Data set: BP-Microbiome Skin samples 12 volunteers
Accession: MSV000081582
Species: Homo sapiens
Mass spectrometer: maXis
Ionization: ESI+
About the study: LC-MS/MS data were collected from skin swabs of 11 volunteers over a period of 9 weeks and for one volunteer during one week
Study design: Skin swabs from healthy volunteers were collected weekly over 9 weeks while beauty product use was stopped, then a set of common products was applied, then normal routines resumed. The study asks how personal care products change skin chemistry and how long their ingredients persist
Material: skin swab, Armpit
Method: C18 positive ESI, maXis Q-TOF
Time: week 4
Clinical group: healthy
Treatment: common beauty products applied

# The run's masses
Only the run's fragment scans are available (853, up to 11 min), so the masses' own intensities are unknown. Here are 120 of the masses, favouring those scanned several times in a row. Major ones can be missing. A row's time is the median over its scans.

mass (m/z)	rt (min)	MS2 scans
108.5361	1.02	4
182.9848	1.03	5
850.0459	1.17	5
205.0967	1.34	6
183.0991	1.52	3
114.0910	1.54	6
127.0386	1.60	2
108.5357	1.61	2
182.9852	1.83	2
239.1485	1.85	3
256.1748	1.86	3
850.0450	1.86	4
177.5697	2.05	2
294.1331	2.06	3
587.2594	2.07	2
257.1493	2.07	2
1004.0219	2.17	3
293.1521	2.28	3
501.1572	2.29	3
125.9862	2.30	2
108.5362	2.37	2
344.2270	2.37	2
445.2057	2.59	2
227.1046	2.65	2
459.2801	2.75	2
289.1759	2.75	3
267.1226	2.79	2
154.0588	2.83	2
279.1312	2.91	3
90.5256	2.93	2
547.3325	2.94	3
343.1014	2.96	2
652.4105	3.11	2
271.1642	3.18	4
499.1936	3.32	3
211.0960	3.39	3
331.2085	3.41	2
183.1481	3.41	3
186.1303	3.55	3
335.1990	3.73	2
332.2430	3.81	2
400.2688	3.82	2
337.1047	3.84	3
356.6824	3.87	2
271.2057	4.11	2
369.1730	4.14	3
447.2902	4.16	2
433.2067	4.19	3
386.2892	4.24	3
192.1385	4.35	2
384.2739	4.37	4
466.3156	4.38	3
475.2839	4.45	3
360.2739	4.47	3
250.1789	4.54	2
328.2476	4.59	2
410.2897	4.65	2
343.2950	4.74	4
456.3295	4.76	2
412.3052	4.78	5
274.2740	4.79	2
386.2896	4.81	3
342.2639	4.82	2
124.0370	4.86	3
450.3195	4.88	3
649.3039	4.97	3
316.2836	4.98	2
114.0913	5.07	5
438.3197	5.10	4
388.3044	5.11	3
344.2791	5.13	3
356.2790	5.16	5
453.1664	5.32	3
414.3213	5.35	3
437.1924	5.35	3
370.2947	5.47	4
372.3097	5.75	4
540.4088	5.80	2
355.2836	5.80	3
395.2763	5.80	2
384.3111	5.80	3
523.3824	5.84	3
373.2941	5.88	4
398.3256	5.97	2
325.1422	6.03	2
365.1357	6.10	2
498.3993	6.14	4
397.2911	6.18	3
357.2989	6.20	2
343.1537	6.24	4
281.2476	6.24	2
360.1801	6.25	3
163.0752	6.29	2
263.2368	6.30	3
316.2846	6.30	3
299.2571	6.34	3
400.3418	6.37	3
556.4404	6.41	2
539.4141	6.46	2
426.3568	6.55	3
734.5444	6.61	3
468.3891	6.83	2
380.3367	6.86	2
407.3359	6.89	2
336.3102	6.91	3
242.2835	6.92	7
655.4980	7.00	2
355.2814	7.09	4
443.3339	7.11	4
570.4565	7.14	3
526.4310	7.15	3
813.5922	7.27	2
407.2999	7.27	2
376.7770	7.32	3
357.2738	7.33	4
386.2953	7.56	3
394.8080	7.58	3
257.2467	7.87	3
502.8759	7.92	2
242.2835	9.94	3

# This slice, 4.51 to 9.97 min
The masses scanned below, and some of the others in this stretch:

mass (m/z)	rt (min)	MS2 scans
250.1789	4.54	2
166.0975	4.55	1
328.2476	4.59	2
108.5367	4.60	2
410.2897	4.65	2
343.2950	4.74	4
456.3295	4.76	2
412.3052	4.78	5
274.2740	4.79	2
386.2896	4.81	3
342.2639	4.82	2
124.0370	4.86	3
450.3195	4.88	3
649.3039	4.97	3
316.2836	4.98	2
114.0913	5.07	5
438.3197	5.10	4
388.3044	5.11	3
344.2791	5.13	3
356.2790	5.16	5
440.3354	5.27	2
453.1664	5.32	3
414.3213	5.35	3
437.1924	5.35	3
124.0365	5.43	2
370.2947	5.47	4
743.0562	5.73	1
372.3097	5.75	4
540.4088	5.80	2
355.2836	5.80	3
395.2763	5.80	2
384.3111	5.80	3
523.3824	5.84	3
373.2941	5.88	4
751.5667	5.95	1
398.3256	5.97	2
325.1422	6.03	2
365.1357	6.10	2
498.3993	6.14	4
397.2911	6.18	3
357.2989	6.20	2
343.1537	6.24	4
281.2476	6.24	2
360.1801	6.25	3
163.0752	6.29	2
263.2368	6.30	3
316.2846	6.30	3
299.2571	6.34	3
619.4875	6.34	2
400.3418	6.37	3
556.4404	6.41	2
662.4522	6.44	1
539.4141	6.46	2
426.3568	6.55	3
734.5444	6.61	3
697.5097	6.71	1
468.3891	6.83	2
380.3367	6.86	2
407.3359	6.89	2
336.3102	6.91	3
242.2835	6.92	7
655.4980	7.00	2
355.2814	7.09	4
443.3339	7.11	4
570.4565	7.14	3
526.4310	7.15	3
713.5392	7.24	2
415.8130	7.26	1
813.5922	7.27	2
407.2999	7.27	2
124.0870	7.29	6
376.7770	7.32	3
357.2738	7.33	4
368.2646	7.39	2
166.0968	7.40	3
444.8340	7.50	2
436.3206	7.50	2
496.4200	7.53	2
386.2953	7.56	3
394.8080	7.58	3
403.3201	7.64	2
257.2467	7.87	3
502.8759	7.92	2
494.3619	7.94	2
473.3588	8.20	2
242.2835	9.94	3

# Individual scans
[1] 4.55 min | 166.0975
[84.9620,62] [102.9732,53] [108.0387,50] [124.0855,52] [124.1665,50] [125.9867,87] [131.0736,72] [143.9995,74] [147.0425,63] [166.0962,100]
Best ion formula, uncertain: C8H12N3O+. The call may need more than this one scan. Much of the strong signal is not assigned to this ion.

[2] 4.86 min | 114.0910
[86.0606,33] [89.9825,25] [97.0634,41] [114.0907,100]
Ion C6H12NO+, likely [M+H]+ of C6H11NO; structure open. Estimated probability 0.90.
Structure candidates for C6H11NO [M+H]+, most likely first:
1,2-dimethylcyclopropane-1-carboxamide, CC1CC1(C)C(N)=O: 0.09
1-Ethyl-2-pyrrolidinone, CCN1CCCC1=O: 0.07
1-(3-methylazetidin-2-yl)ethanone, CC(=O)C1NCC1C: 0.03
other: 0.81
Assigned peaks:
114.0907 C6H12NO+ precursor
97.0634 C6H9O+
86.0606 C4H8NO+

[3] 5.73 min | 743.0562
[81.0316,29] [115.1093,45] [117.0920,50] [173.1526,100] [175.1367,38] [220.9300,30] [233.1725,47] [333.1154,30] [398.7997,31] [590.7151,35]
Fragments with one fitting formula: 117.0920 C6H13O2+.

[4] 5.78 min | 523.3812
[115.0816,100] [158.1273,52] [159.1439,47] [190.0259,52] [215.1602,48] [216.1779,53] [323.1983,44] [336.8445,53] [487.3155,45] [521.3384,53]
Ion formula C27H55O9+; adduct and structure open. A better scan would help confirm this. Much of the strong signal is not assigned to this ion.

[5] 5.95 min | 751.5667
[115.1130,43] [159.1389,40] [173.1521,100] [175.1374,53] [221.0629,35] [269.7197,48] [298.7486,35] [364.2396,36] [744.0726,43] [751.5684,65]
Fragments with one fitting formula: 159.1389 C9H19O2+, 115.1130 C7H15O+.

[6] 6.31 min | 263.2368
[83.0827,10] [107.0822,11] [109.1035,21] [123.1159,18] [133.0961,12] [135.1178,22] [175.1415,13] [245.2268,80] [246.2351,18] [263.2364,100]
Ion formula C18H31O+; adduct and structure open. Estimated probability 0.98.
Assigned peaks:
263.2364 C18H31O+ precursor
245.2268 C18H29+
135.1178 C10H15+
123.1159 C9H15+

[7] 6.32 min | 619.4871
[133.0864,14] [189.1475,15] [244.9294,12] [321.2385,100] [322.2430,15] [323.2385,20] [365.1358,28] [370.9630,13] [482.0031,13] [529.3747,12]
Best ion formula, uncertain: C36H68NaO6+. This ion alone may not settle the call. Estimated probability 0.87.
Assigned peaks:
323.2385 C23H31O+
321.2385 C18H34NaO3+
189.1475 C10H21O3+

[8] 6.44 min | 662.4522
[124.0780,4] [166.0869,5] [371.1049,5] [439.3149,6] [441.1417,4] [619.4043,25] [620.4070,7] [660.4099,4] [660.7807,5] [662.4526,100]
Not annotated.

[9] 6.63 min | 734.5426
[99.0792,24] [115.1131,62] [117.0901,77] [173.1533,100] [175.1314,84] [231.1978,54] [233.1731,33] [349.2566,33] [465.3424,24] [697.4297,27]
Tentative formulas, best first: C39H76NO11+ 0.10.

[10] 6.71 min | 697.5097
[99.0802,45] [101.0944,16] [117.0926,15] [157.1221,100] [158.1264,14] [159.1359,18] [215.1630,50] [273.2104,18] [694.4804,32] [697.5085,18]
Best ion formula, uncertain: C36H73O12+. Estimated probability 0.71.
Structure candidates, most likely first:
C=CCOCC(C)OCC(C)OCC(C)OCC(C)OCC(C)OCC(C)OCC(C)OCC(C)OCC(C)OCC(C)OCC(C)O as [M+H]+ (in silico): 0.13
PPG (12), CC(O)COC(C)COC(C)COC(C)COC(C)COC(C)COC(C)COC(C)COC(C)COC(C)COC(C)COC(C)CO as [M+H-H2O]+: 0.03
C=CCOC(C)COC(C)COC(C)COC(C)COC(C)COC(C)COC(C)COC(C)COC(C)COC(C)COC(C)CO as [M+H]+ (in silico): 0.03
other: 0.81
Assigned peaks:
697.5085 C36H73O12+ precursor
215.1630 C12H23O3+
157.1221 C9H17O2+
99.0802 C6H11O+

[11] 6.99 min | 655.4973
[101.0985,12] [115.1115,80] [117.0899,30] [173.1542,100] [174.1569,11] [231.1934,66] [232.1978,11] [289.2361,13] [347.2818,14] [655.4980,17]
Ion C34H71O11+, likely [M+H]+ of C34H70O11; structure open. Estimated probability 0.93. Likely class: Organooxygen compounds.
Structure candidates for C34H70O11 [M+H]+, most likely first:
CCCCOC(C)COC(C)COC(C)COC(C)COC(C)COC(C)COC(C)COC(C)COC(C)COC(C)CO: 0.23
CCCCOCC(C)OCC(C)OCC(C)OCC(C)OCC(C)OCC(C)OCC(C)OCC(C)OCC(C)OCC(C)O (in silico): 0.08
other: 0.69
Assigned peaks:
655.4980 C34H71O11+ precursor
347.2818 C19H39O5+
289.2361 C16H33O4+
231.1934 C13H27O3+
173.1542 C10H21O2+
117.0899 C6H13O2+
115.1115 C7H15O+

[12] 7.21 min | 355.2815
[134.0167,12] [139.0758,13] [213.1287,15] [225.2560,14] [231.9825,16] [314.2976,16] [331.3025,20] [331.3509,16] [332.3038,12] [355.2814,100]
Best ion formula, uncertain: C21H39O4+. A better scan would help confirm this. Much of the strong signal is not assigned to this ion.

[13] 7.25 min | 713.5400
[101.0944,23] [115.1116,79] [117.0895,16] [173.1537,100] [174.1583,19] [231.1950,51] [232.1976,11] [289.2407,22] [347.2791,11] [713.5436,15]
Best ion formula, uncertain: C37H77O12+. A better scan would help confirm this. Estimated probability 0.73.
Structure candidates for C37H76O12 [M+H]+, most likely first:
CCCCOCC(C)OCC(C)OCC(C)OCC(C)OCC(C)OCC(C)OCC(C)OCC(C)OCC(C)OCC(C)OCC(C)O: 0.12
CCCCOC(C)COC(C)COC(C)COC(C)COC(C)COC(C)COC(C)COC(C)COC(C)COC(C)COC(C)CO: 0.08
CCCCOCCCOCCCOCCCOCCCOCCCOCCCOCCCOCCCOCCCOCCCOCCCO: 0.04
other: 0.76
Assigned peaks:
713.5436 C37H77O12+ precursor
347.2791 C19H39O5+
231.1950 C13H27O3+
173.1537 C10H21O2+
117.0895 C6H13O2+
115.1116 C7H15O+

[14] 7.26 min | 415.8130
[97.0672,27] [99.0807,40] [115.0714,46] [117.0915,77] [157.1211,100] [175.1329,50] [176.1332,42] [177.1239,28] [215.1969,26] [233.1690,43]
Unassigned.

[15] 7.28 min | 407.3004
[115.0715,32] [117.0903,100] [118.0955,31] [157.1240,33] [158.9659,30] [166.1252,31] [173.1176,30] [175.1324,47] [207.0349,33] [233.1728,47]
Best ion formula, uncertain: C21H43O7+. Much of the strong signal is not assigned to this ion.

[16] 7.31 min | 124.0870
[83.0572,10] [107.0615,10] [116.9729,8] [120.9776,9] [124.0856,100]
Ion formula C6H10N3+; adduct and structure open.

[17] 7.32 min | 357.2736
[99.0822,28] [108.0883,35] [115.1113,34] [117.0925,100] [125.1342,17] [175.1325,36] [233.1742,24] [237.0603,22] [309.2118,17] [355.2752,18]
No confident match or formula.

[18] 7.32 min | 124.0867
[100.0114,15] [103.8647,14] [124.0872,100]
Ion formula C6H10N3+; adduct and structure open. A better scan would help confirm this.

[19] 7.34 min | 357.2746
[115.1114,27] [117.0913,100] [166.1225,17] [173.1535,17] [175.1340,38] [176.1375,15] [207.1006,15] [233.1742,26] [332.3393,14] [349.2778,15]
Tentative formulas, best first: C19H37N2O4+ 0.20.

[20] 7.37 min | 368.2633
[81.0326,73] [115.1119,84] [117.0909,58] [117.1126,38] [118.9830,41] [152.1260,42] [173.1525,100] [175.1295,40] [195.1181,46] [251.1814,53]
Tentative formulas, best first: C21H38NO2S+ 0.11. Fragments with one fitting formula: 117.1126 C4H13N4+.

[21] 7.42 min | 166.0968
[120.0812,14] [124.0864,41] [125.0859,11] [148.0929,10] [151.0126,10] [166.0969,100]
Ion formula C8H12N3O+; adduct and structure open. A better scan would help confirm this.

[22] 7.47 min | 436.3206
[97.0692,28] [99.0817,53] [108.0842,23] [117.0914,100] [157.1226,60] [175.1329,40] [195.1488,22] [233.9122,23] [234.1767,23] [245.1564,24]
Fragments with one fitting formula: 99.0817 C6H11O+.

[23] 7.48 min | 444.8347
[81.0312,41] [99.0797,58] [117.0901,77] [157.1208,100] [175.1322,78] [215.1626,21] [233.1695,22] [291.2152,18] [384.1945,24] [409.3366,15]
Not annotated.

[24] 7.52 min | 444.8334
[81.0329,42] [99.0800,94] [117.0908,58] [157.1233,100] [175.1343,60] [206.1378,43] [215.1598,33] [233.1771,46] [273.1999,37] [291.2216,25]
Fragments with one fitting formula: 157.1233 C9H17O2+.

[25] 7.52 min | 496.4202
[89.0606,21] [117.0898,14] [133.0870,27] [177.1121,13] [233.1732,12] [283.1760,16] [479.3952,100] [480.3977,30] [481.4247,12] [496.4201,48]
Ion C26H58NO7+, likely [M+NH4]+ of C26H54O7; structure open. A better scan would help confirm this. Estimated probability 0.70.
Structure candidates for C26H54O7 [M+NH4]+, most likely first:
3,6,9,12,15,18-Hexaoxadotriacontan-1-ol, CCCCCCCCCCCCCCOCCOCCOCCOCCOCCOCCO: 0.27
other: 0.73
Assigned peaks:
496.4201 C26H58NO7+ precursor
479.3952 C26H55O7+
283.1760 C12H27O7+
233.1732 C12H25O4+
117.0898 C6H13O2+

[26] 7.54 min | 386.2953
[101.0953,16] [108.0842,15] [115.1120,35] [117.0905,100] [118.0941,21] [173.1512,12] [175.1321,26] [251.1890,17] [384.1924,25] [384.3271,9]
No confident match or formula.

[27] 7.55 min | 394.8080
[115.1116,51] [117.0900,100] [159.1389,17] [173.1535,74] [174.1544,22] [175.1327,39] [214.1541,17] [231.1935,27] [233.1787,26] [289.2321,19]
Fragments with one fitting formula: 159.1389 C9H19O2+.

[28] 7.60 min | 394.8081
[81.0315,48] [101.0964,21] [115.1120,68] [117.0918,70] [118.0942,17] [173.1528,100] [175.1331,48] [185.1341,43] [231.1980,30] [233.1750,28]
Fragments with one fitting formula: 117.0918 C6H13O2+.

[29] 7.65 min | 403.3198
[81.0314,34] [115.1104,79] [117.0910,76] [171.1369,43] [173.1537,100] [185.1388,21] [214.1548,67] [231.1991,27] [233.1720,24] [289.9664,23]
No annotation.

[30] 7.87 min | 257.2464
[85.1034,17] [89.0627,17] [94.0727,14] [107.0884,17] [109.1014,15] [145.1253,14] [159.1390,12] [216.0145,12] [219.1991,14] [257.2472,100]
Best ion formula, uncertain: C16H33O2+.

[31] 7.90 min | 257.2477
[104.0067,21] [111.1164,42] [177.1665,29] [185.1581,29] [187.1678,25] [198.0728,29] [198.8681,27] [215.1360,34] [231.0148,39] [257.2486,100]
Best ion formula, uncertain: C16H33O2+. A better scan would help confirm this.

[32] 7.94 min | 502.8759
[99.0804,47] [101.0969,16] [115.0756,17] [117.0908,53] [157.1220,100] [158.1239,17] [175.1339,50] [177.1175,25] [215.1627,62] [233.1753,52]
No confident match or formula.

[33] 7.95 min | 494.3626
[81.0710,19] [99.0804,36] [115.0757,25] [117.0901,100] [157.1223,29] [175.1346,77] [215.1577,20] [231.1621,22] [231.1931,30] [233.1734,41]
Fragments with one fitting formula: 81.0710 C6H9+.

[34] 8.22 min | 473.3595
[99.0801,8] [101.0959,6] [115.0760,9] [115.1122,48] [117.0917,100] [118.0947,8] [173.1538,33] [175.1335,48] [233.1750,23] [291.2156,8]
Tentative formulas, best first: C25H49N2O6+ 0.27.

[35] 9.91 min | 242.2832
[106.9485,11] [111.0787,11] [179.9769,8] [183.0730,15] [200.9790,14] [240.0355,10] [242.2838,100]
Ion formula C16H36N+; adduct and structure open. A better scan would help confirm this.

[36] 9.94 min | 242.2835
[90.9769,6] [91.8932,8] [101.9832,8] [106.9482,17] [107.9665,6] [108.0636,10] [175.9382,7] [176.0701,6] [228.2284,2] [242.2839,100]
Best ion formula, uncertain: C16H36N+.

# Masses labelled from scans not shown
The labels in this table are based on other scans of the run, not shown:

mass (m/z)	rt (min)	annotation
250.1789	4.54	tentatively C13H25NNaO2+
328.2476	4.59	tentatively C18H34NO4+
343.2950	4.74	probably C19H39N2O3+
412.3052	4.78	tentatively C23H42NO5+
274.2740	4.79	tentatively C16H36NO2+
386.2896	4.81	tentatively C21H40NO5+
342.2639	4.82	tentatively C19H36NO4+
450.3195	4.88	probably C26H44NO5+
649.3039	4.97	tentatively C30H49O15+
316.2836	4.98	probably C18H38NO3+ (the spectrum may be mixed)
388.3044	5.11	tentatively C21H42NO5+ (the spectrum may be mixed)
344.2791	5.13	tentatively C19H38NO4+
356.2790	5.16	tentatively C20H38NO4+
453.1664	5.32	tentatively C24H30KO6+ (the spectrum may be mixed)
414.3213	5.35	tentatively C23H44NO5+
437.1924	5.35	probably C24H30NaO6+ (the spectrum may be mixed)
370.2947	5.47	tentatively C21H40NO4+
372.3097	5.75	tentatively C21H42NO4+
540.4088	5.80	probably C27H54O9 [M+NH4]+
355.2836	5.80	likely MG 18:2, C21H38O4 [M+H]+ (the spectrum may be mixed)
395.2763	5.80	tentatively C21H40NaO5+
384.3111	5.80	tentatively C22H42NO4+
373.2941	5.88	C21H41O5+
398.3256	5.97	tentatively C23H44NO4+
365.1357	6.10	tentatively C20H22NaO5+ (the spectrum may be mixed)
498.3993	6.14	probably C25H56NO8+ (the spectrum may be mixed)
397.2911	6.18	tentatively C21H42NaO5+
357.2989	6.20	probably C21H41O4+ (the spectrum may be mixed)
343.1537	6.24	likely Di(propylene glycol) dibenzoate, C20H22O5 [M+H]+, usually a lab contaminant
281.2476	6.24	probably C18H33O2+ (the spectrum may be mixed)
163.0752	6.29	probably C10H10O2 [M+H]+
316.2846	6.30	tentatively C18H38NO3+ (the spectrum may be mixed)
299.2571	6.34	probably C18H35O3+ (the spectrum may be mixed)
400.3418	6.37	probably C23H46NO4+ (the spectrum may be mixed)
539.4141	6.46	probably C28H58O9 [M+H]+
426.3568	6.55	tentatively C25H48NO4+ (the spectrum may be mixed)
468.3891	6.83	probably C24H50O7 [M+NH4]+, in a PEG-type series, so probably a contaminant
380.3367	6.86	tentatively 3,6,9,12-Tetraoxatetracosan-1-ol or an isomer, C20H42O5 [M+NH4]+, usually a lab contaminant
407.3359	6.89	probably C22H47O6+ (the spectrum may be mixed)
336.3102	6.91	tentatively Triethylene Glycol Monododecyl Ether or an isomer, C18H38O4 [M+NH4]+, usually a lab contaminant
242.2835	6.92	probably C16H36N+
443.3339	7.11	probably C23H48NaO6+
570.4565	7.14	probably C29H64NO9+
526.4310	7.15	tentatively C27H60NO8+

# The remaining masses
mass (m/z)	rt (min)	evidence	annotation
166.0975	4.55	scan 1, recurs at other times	tentatively C8H12N3O+ (the spectrum may be mixed) (perhaps background, or a peak's tail)
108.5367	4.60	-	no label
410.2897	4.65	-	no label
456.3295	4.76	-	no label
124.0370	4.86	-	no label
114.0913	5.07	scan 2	probably C6H11NO [M+H]+
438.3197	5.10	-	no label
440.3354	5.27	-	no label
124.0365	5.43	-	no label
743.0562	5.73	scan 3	no label
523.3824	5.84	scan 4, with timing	probably [M+H]+ of the molecule that gives 540.4088 (C27H54O9)
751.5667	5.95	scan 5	no label
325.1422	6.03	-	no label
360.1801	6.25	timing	probably [M+NH4]+ of the molecule that gives 343.1537 (likely Di(propylene glycol) dibenzoate), usually a lab contaminant
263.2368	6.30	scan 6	C18H31O+
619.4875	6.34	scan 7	tentatively C36H68NaO6+
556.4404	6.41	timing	probably [M+NH4]+ of the molecule that gives 539.4141 (C28H58O9)
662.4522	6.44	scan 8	no label
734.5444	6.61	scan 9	no label
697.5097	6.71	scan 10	tentatively C36H73O12+
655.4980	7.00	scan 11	probably C34H70O11 [M+H]+
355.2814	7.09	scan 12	tentatively C21H39O4+ (the spectrum may be mixed)
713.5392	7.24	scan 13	tentatively C37H77O12+
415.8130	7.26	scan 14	no label
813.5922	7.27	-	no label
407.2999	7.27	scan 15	tentatively C21H43O7+ (the spectrum may be mixed)
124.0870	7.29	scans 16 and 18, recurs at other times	probably C6H10N3+ (perhaps background, or a peak's tail)
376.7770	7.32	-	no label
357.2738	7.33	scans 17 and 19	no label
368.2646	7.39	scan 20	no label
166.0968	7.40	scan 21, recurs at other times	probably C8H12N3O+ (perhaps background, or a peak's tail)
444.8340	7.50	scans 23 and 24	no label
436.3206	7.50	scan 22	no label
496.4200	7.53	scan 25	probably C26H54O7 [M+NH4]+
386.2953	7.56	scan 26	no label
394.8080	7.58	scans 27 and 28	no label
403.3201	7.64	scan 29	no label
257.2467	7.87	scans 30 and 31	tentatively C16H33O2+
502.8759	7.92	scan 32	no label
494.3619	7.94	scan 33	no label
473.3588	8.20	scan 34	no label
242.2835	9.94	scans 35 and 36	probably C16H36N+

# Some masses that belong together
- At 5.80 min, 2 masses probably come from one molecule, C27H54O9: 540.4088 [M+NH4]+ and 523.3824 [M+H]+.
- At 6.24 min, 2 masses probably come from one molecule, likely Di(propylene glycol) dibenzoate (C20H22O5), usually a lab contaminant: 343.1537 [M+H]+ and 360.1801 [M+NH4]+.
- At 6.46 min, 2 masses probably come from one molecule, C28H58O9: 539.4141 [M+H]+ and 556.4404 [M+NH4]+.